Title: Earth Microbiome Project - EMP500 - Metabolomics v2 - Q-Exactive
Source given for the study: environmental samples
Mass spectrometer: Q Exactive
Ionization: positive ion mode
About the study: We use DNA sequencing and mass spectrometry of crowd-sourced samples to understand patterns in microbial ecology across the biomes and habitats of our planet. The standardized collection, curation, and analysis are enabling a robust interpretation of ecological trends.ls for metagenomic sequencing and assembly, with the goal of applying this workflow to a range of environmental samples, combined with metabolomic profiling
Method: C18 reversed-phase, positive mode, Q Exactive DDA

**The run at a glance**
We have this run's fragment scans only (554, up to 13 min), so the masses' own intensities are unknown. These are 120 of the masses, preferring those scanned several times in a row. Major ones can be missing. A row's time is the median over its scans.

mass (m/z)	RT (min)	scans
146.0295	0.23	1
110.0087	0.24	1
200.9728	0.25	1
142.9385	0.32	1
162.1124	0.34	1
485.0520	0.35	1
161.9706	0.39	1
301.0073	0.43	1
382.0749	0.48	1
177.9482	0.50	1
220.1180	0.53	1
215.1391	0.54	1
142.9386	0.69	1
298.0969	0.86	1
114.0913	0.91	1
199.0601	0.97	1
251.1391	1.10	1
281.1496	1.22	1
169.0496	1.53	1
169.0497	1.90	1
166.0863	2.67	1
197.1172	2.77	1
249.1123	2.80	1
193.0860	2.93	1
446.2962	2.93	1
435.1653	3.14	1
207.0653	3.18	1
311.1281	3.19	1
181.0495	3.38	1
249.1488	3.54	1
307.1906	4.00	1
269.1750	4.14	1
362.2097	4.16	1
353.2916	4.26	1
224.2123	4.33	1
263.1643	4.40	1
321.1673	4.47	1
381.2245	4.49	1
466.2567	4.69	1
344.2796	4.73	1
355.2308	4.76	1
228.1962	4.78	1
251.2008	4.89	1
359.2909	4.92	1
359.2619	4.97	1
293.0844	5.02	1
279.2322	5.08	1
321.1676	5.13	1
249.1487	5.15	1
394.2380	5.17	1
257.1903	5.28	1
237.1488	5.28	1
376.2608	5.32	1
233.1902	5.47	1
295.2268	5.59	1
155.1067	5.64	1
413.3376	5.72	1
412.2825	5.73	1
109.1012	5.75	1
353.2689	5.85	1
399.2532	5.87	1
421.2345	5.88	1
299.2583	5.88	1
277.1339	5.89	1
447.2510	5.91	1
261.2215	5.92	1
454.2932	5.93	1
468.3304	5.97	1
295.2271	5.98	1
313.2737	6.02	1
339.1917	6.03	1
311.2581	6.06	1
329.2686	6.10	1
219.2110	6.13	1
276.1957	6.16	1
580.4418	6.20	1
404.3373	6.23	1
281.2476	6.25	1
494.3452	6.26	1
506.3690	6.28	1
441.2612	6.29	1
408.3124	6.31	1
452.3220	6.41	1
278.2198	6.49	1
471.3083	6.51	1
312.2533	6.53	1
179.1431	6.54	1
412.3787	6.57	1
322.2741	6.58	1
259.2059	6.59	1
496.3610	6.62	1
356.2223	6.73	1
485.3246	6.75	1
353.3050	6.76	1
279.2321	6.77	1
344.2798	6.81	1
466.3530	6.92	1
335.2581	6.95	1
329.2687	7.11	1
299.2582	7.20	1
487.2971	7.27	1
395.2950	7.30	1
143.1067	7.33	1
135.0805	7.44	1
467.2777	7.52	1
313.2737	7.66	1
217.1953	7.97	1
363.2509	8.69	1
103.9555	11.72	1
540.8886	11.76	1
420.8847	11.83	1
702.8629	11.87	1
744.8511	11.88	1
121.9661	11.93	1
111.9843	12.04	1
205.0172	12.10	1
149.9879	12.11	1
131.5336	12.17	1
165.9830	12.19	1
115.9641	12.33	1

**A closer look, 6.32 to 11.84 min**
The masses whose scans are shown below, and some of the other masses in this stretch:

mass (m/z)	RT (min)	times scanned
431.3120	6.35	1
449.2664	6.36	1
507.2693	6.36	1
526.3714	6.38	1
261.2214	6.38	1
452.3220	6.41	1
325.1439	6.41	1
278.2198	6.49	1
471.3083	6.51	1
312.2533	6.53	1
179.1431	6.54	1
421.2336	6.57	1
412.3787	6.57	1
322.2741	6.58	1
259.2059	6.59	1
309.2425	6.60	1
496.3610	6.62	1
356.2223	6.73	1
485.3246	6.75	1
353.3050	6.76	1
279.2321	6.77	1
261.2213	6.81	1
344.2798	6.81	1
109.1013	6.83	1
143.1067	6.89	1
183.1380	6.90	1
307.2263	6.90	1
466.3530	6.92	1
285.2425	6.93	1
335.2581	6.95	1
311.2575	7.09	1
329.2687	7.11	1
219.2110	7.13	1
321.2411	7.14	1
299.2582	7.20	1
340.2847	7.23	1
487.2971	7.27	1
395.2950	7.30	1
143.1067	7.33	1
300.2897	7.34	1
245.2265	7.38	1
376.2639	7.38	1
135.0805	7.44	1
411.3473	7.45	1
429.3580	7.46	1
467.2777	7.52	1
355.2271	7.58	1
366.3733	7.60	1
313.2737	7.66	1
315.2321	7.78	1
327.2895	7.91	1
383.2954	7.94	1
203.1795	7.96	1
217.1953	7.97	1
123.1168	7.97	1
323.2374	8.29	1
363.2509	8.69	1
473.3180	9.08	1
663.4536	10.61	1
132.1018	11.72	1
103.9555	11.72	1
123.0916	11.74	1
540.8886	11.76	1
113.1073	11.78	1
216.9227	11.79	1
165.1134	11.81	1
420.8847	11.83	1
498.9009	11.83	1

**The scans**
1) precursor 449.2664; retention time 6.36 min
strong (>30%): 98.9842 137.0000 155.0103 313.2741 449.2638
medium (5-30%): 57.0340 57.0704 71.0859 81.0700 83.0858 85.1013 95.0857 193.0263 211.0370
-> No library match. Tentative formulas, best first: C22H42O7P+, score 0.37. Low-mass fragments fit 95.0857 C7H11+, 85.1013 C6H13+, 83.0858 C6H11+, 81.0700 C6H9+, 71.0859 C5H11+, 57.0340 C3H5O+.

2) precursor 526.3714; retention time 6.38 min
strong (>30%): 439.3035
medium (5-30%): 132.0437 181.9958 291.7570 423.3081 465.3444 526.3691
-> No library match. Tentative formulas, best first: C27H53NNaO7+, score 0.19.

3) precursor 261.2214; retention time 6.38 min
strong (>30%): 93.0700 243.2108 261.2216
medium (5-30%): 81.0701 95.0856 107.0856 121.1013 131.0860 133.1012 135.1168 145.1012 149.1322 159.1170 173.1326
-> A weak lead: FA 18:3, C18H30O2, [M+H-H2O]+. Estimated probability 0.54.
Peaks:
- 261.2216 C18H29O+ (precursor)
- 243.2108 C18H27+
- 173.1326 C13H17+
- 159.1170 C12H15+
- 149.1322 C11H17+
- 145.1012 C11H13+
- 135.1168 C10H15+
- 133.1012 C10H13+
- 131.0860 C10H11+
- 121.1013 C9H13+
- 107.0856 C8H11+
- 95.0856 C7H11+
- 93.0700 C7H9+
- 81.0701 C6H9+

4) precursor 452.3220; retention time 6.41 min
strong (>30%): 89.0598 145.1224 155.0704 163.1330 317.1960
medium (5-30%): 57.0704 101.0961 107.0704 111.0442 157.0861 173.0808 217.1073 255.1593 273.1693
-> Likely Bis[2-(2-butoxyethoxy)ethyl] hexandioate, CCCCOCCOCCOC(=O)CCCCC(=O)OCCOCCOCCCC (C22H42O8, [M+NH4]+). Estimated probability 0.71.
Peaks:
- 217.1073 C10H17O5+
- 173.0808 C8H13O4+
- 163.1330 C8H19O3+ (*OCCOCCOCCCC)
- 157.0861 C8H13O3+
- 155.0704 C8H11O3+
- 145.1224 C8H17O2+ (*CCOCCOCCCC)
- 111.0442 C6H7O2+
- 107.0704 C4H11O3+
- 101.0961 C6H13O+ (*CCOCCCC)
- 89.0598 C4H9O2+
- 57.0704 C4H9+ (*CCCC)
Chance of each structure for C22H42O8 [M+NH4]+:
- Bis[2-(2-butoxyethoxy)ethyl] hexandioate, CCCCOCCOCCOC(=O)CCCCC(=O)OCCOCCOCCCC 0.71
- bis[2-(2-butoxyethoxy)ethyl] 2-propylpropanedioate, CCCCOCCOCCOC(=O)C(CCC)C(=O)OCCOCCOCCCC 0.03
- something else 0.26

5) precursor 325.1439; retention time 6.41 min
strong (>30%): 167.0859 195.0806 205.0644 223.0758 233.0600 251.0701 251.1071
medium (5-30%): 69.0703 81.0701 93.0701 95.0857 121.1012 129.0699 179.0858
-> Ion C20H21O4+, likely [M+H]+ of C20H20O4; structure open. Estimated probability 0.87.
Peaks:
- 251.1071 C17H15O2+
- 251.0701 C16H11O3+
- 223.0758 C15H11O2+
- 205.0644 C15H9O+
- 195.0806 C14H11O+
- 179.0858 C14H11+
- 167.0859 C13H11+
- 129.0699 C10H9+
- 121.1012 C9H13+
- 95.0857 C7H11+
- 93.0701 C7H9+
- 81.0701 C6H9+
- 69.0703 C5H9+

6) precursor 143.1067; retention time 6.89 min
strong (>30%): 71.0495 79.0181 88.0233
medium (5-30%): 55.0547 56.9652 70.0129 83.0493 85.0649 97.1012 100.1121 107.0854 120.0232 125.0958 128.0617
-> Ion C8H15O2+, likely [M+H]+ of C8H14O2; structure open. Much of the strong signal is not assigned to this ion.

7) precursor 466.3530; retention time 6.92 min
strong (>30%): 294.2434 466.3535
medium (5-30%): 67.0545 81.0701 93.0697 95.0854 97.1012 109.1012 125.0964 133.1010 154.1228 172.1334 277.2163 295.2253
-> Ion formula C27H48NO5+; adduct and structure open. Estimated probability 0.94.
Peaks:
- 466.3535 C27H48NO5+ (precursor)
- 294.2434 C18H32NO2+
- 277.2163 C18H29O2+
- 172.1334 C9H18NO2+
- 154.1228 C9H16NO+
- 133.1010 C10H13+
- 125.0964 C8H13O+
- 109.1012 C8H13+
- 97.1012 C7H13+
- 95.0854 C7H11+
- 93.0697 C7H9+
- 81.0701 C6H9+
- 67.0545 C5H7+

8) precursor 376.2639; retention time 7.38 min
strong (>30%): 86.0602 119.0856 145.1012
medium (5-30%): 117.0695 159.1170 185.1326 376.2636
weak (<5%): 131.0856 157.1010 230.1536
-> Ion formula probably C26H34NO+. Estimated probability 0.58.
Peaks:
- 376.2636 C26H34NO+ (precursor)
- 230.1536 C15H20NO+
- 185.1326 C14H17+
- 159.1170 C12H15+
- 145.1012 C11H13+
- 119.0856 C9H11+
- 117.0695 C9H9+
- 86.0602 C4H8NO+

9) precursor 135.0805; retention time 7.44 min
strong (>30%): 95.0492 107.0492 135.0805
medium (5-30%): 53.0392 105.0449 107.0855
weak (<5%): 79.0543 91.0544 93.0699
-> Ion formula C9H11O+; adduct and structure open. Estimated probability 1.00. Likely class: Phenol ethers.
Peaks:
- 135.0805 C9H11O+ (precursor)
- 107.0855 C8H11+
- 107.0492 C7H7O+
- 95.0492 C6H7O+
- 79.0543 C6H7+
- 53.0392 C4H5+

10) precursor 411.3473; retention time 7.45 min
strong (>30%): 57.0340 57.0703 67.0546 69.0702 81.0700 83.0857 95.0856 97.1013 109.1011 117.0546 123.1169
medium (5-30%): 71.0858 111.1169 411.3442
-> Ion formula probably C25H47O4+.
Peaks:
- 411.3442 C25H47O4+ (precursor)
- 123.1169 C9H15+
- 117.0546 C5H9O3+
- 111.1169 C8H15+
- 109.1011 C8H13+
- 97.1013 C7H13+
- 95.0856 C7H11+
- 83.0857 C6H11+
- 81.0700 C6H9+
- 71.0858 C5H11+
- 69.0702 C5H9+
- 67.0546 C5H7+
- 57.0703 C4H9+
- 57.0340 C3H5O+

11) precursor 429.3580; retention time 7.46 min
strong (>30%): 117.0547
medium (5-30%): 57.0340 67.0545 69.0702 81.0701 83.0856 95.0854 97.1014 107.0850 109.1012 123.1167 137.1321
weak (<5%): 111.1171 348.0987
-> Ion C25H49O5+, likely [M+H]+ of C25H48O5; structure open. Estimated probability 0.97. Likely class: Glycerolipids.
Peaks:
- 137.1321 C10H17+
- 123.1167 C9H15+
- 117.0547 C5H9O3+
- 111.1171 C8H15+
- 109.1012 C8H13+
- 107.0850 C8H11+
- 97.1014 C7H13+
- 95.0854 C7H11+
- 83.0856 C6H11+
- 81.0701 C6H9+
- 69.0702 C5H9+
- 67.0545 C5H7+
- 57.0340 C3H5O+

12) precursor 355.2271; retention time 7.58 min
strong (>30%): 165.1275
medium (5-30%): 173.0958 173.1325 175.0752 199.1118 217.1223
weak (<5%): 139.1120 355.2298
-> Ion formula C23H31O3+; adduct and structure open. Estimated probability 0.98.
Peaks:
- 355.2298 C23H31O3+ (precursor)
- 217.1223 C14H17O2+
- 199.1118 C14H15O+
- 175.0752 C11H11O2+
- 173.1325 C13H17+
- 173.0958 C12H13O+
- 165.1275 C11H17O+

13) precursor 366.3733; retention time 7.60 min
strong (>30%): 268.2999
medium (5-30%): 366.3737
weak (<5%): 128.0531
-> Ion formula C24H48NO+; adduct and structure open. Estimated probability 0.97.
Peaks:
- 366.3737 C24H48NO+ (precursor)
- 268.2999 C18H38N+

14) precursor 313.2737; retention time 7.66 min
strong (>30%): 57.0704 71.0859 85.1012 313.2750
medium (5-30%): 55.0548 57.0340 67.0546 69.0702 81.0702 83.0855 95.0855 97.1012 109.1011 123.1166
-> Ion formula C19H37O3+; adduct and structure open. Estimated probability 1.00. Likely class: Glycerolipids.
Peaks:
- 313.2750 C19H37O3+ (precursor)
- 123.1166 C9H15+
- 109.1011 C8H13+
- 97.1012 C7H13+
- 95.0855 C7H11+
- 85.1012 C6H13+
- 83.0855 C6H11+
- 81.0702 C6H9+
- 71.0859 C5H11+
- 69.0702 C5H9+
- 67.0546 C5H7+
- 57.0704 C4H9+
- 57.0340 C3H5O+
- 55.0548 C4H7+

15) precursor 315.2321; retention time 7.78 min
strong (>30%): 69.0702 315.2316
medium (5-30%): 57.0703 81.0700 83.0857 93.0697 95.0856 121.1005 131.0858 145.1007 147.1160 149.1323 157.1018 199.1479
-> Ion formula C21H31O2+; adduct and structure open. Estimated probability 1.00.
Peaks:
- 315.2316 C21H31O2+ (precursor)
- 199.1479 C15H19+
- 157.1018 C12H13+
- 149.1323 C11H17+
- 147.1160 C11H15+
- 145.1007 C11H13+
- 131.0858 C10H11+
- 121.1005 C9H13+
- 95.0856 C7H11+
- 93.0697 C7H9+
- 83.0857 C6H11+
- 81.0700 C6H9+
- 69.0702 C5H9+
- 57.0703 C4H9+

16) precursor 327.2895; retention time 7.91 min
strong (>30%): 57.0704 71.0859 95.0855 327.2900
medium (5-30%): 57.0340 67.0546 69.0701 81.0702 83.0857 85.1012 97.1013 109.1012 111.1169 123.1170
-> Ion formula C20H39O3+; adduct and structure open. Estimated probability 1.00. Likely class: Glycerolipids.
Peaks:
- 327.2900 C20H39O3+ (precursor)
- 123.1170 C9H15+
- 111.1169 C8H15+
- 109.1012 C8H13+
- 97.1013 C7H13+
- 95.0855 C7H11+
- 85.1012 C6H13+
- 83.0857 C6H11+
- 81.0702 C6H9+
- 71.0859 C5H11+
- 69.0701 C5H9+
- 67.0546 C5H7+
- 57.0704 C4H9+
- 57.0340 C3H5O+

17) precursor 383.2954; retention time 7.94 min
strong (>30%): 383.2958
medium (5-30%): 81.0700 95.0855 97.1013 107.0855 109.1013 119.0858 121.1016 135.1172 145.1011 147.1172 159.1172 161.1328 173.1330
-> Ion formula C26H39O2+; adduct and structure open. Estimated probability 1.00.
Peaks:
- 383.2958 C26H39O2+ (precursor)
- 173.1330 C13H17+
- 161.1328 C12H17+
- 159.1172 C12H15+
- 147.1172 C11H15+
- 145.1011 C11H13+
- 135.1172 C10H15+
- 121.1016 C9H13+
- 119.0858 C9H11+
- 109.1013 C8H13+
- 107.0855 C8H11+
- 97.1013 C7H13+
- 95.0855 C7H11+
- 81.0700 C6H9+

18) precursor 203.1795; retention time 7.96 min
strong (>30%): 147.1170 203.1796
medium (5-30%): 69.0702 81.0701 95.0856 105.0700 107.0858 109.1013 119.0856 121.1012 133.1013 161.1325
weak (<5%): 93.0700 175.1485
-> Ion formula C15H23+; adduct and structure open. Estimated probability 1.00.
Peaks:
- 203.1796 C15H23+ (precursor)
- 175.1485 C13H19+
- 161.1325 C12H17+
- 147.1170 C11H15+
- 133.1013 C10H13+
- 121.1012 C9H13+
- 119.0856 C9H11+
- 109.1013 C8H13+
- 107.0858 C8H11+
- 105.0700 C8H9+
- 95.0856 C7H11+
- 93.0700 C7H9+
- 81.0701 C6H9+
- 69.0702 C5H9+

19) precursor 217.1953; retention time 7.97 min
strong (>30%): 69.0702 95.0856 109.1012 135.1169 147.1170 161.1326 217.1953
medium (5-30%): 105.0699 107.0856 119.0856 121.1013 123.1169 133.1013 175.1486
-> Ion formula C16H25+; adduct and structure open. Estimated probability 1.00.
Peaks:
- 217.1953 C16H25+ (precursor)
- 175.1486 C13H19+
- 161.1326 C12H17+
- 147.1170 C11H15+
- 135.1169 C10H15+
- 133.1013 C10H13+
- 123.1169 C9H15+
- 121.1013 C9H13+
- 119.0856 C9H11+
- 109.1012 C8H13+
- 107.0856 C8H11+
- 105.0699 C8H9+
- 95.0856 C7H11+
- 69.0702 C5H9+

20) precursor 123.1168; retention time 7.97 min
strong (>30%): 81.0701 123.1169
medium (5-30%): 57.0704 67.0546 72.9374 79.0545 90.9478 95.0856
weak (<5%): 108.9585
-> Ion formula C9H15+; adduct and structure open. Estimated probability 1.00.
Peaks:
- 123.1169 C9H15+ (precursor)
- 95.0856 C7H11+
- 81.0701 C6H9+
- 79.0545 C6H7+
- 67.0546 C5H7+
- 57.0704 C4H9+

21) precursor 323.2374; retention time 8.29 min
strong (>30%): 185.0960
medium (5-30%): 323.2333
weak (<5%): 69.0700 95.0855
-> Ion formula probably C23H31O+. Estimated probability 0.72.
Peaks:
- 185.0960 C13H13O+
- 95.0855 C7H11+

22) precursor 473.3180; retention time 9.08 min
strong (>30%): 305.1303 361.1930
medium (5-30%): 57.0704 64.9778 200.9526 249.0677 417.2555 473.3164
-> Ion C29H46O3P+, likely [M+H]+ of C29H45O3P; structure open. Estimated probability 0.91. Likely class: Benzene and substituted derivatives.
Peaks:
- 473.3164 C29H46O3P+ (precursor)
- 417.2555 C25H38O3P+
- 361.1930 C21H30O3P+
- 305.1303 C17H22O3P+
- 249.0677 C13H14O3P+
- 57.0704 C4H9+
Chance of each structure for C29H45O3P [M+H]+:
- CC(C)(C)c1ccc(OP(C)(=O)Oc2ccc(C(C)(C)C)cc2C(C)(C)C)c(C(C)(C)C)c1 0.25
- bis(2,4-ditert-butylphenyl) methyl phosphite, COP(Oc1ccc(C(C)(C)C)cc1C(C)(C)C)Oc1ccc(C(C)(C)C)cc1C(C)(C)C 0.14
- Cc1cc(C(C)(C)C)c(OP(O)Oc2ccc(C(C)(C)C)cc2C(C)(C)C)c(C(C)(C)C)c1 0.11
- something else 0.50

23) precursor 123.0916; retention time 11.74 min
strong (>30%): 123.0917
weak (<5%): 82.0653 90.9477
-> Ion formula C7H11N2+; adduct and structure open. Estimated probability 1.00.
Peaks:
- 123.0917 C7H11N2+ (precursor)
- 82.0653 C5H8N+

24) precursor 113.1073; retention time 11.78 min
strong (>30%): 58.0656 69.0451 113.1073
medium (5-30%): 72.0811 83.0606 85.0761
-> Ion C6H13N2+, likely [M+H]+ of C6H12N2; structure open. Estimated probability 0.81. Likely class: Organonitrogen compounds.
Peaks:
- 113.1073 C6H13N2+ (precursor)
- 85.0761 C4H9N2+
- 83.0606 C4H7N2+
- 72.0811 C4H10N+
- 69.0451 C3H5N2+
- 58.0656 C3H8N+
Chance of each structure for C6H13N2 [M]+:
- cyanomethyl-ethyl-dimethylazanium, CC[N+](C)(C)CC#N 0.15
- something else 0.85

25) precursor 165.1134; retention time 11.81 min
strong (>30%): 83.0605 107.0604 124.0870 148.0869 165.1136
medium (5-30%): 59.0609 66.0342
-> Ion formula C8H13N4+; adduct and structure open. Estimated probability 1.00.
Peaks:
- 165.1136 C8H13N4+ (precursor)
- 148.0869 C8H10N3+
- 124.0870 C6H10N3+
- 107.0604 C6H7N2+
- 83.0605 C4H7N2+
- 66.0342 C4H4N+
- 59.0609 C2H7N2+

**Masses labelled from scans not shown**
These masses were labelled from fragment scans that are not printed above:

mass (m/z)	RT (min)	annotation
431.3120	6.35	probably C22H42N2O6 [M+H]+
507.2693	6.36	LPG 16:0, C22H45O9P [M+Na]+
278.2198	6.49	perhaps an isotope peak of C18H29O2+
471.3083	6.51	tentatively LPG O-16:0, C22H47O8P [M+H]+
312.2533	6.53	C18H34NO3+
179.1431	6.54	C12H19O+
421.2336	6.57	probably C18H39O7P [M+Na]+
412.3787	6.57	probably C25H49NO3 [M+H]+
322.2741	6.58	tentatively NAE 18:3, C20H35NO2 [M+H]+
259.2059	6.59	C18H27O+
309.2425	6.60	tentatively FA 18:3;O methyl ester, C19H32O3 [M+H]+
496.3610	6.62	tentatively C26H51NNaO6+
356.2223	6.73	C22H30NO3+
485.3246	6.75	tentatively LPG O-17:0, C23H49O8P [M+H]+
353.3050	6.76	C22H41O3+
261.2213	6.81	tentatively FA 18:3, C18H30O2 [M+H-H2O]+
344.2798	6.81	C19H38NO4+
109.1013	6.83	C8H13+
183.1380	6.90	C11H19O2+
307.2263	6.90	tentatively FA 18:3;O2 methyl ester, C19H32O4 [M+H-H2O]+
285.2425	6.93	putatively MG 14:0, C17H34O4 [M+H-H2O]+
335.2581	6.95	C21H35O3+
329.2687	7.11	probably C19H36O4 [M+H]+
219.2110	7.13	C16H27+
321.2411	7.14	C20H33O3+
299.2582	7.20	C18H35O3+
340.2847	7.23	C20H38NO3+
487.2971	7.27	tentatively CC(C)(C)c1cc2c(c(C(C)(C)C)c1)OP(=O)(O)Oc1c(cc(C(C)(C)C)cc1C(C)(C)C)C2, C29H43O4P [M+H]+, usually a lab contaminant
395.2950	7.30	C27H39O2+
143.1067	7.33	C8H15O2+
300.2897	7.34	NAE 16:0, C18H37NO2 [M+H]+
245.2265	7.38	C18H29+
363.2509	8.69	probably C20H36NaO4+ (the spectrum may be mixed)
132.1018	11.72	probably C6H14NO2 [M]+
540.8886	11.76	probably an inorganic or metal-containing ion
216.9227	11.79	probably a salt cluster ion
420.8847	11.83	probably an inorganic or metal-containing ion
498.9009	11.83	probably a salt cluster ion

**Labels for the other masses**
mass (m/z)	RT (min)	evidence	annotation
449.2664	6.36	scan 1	unknown
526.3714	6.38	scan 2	unknown
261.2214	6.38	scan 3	tentatively FA 18:3, C18H30O2 [M+H-H2O]+
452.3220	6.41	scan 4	likely Bis[2-(2-butoxyethoxy)ethyl] hexandioate, C22H42O8 [M+NH4]+, usually a lab contaminant
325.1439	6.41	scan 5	probably C20H20O4 [M+H]+
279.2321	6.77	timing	probably [M+H]+ of the molecule that gives 261.2213 (tentatively FA 18:3)
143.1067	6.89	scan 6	probably C8H14O2 [M+H]+ (the spectrum may be mixed)
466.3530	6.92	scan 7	C27H48NO5+
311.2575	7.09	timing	probably [M+H-H2O]+ of the molecule that gives 329.2687 (C19H36O4)
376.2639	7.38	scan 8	tentatively C26H34NO+
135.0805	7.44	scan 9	C9H11O+
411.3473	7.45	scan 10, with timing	probably [M+H-H2O]+ of the molecule that gives 429.3580 (C25H48O5)
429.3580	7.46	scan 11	probably C25H48O5 [M+H]+
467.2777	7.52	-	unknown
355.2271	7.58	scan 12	C23H31O3+
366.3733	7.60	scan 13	C24H48NO+
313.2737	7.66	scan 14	C19H37O3+
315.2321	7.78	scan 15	C21H31O2+
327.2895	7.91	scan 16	C20H39O3+
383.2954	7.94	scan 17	C26H39O2+
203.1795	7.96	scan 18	C15H23+
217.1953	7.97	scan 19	C16H25+
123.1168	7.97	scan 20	C9H15+
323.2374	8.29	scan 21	tentatively C23H31O+
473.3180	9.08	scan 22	probably C29H45O3P [M+H]+
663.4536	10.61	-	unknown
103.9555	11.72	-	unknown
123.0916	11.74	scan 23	C7H11N2+
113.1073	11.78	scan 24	probably C6H12N2 [M+H]+
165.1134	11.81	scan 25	C8H13N4+

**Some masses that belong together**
- At 6.81 min, 2 masses probably come from one molecule, tentatively FA 18:3 (C18H30O2): 261.2213 [M+H-H2O]+ and 279.2321 [M+H]+.
- At 7.11 min, 2 masses probably come from one molecule, C19H36O4: 329.2687 [M+H]+ and 311.2575 [M+H-H2O]+.
- At 7.46 min, 2 masses probably come from one molecule, C25H48O5: 429.3580 [M+H]+ and 411.3473 [M+H-H2O]+.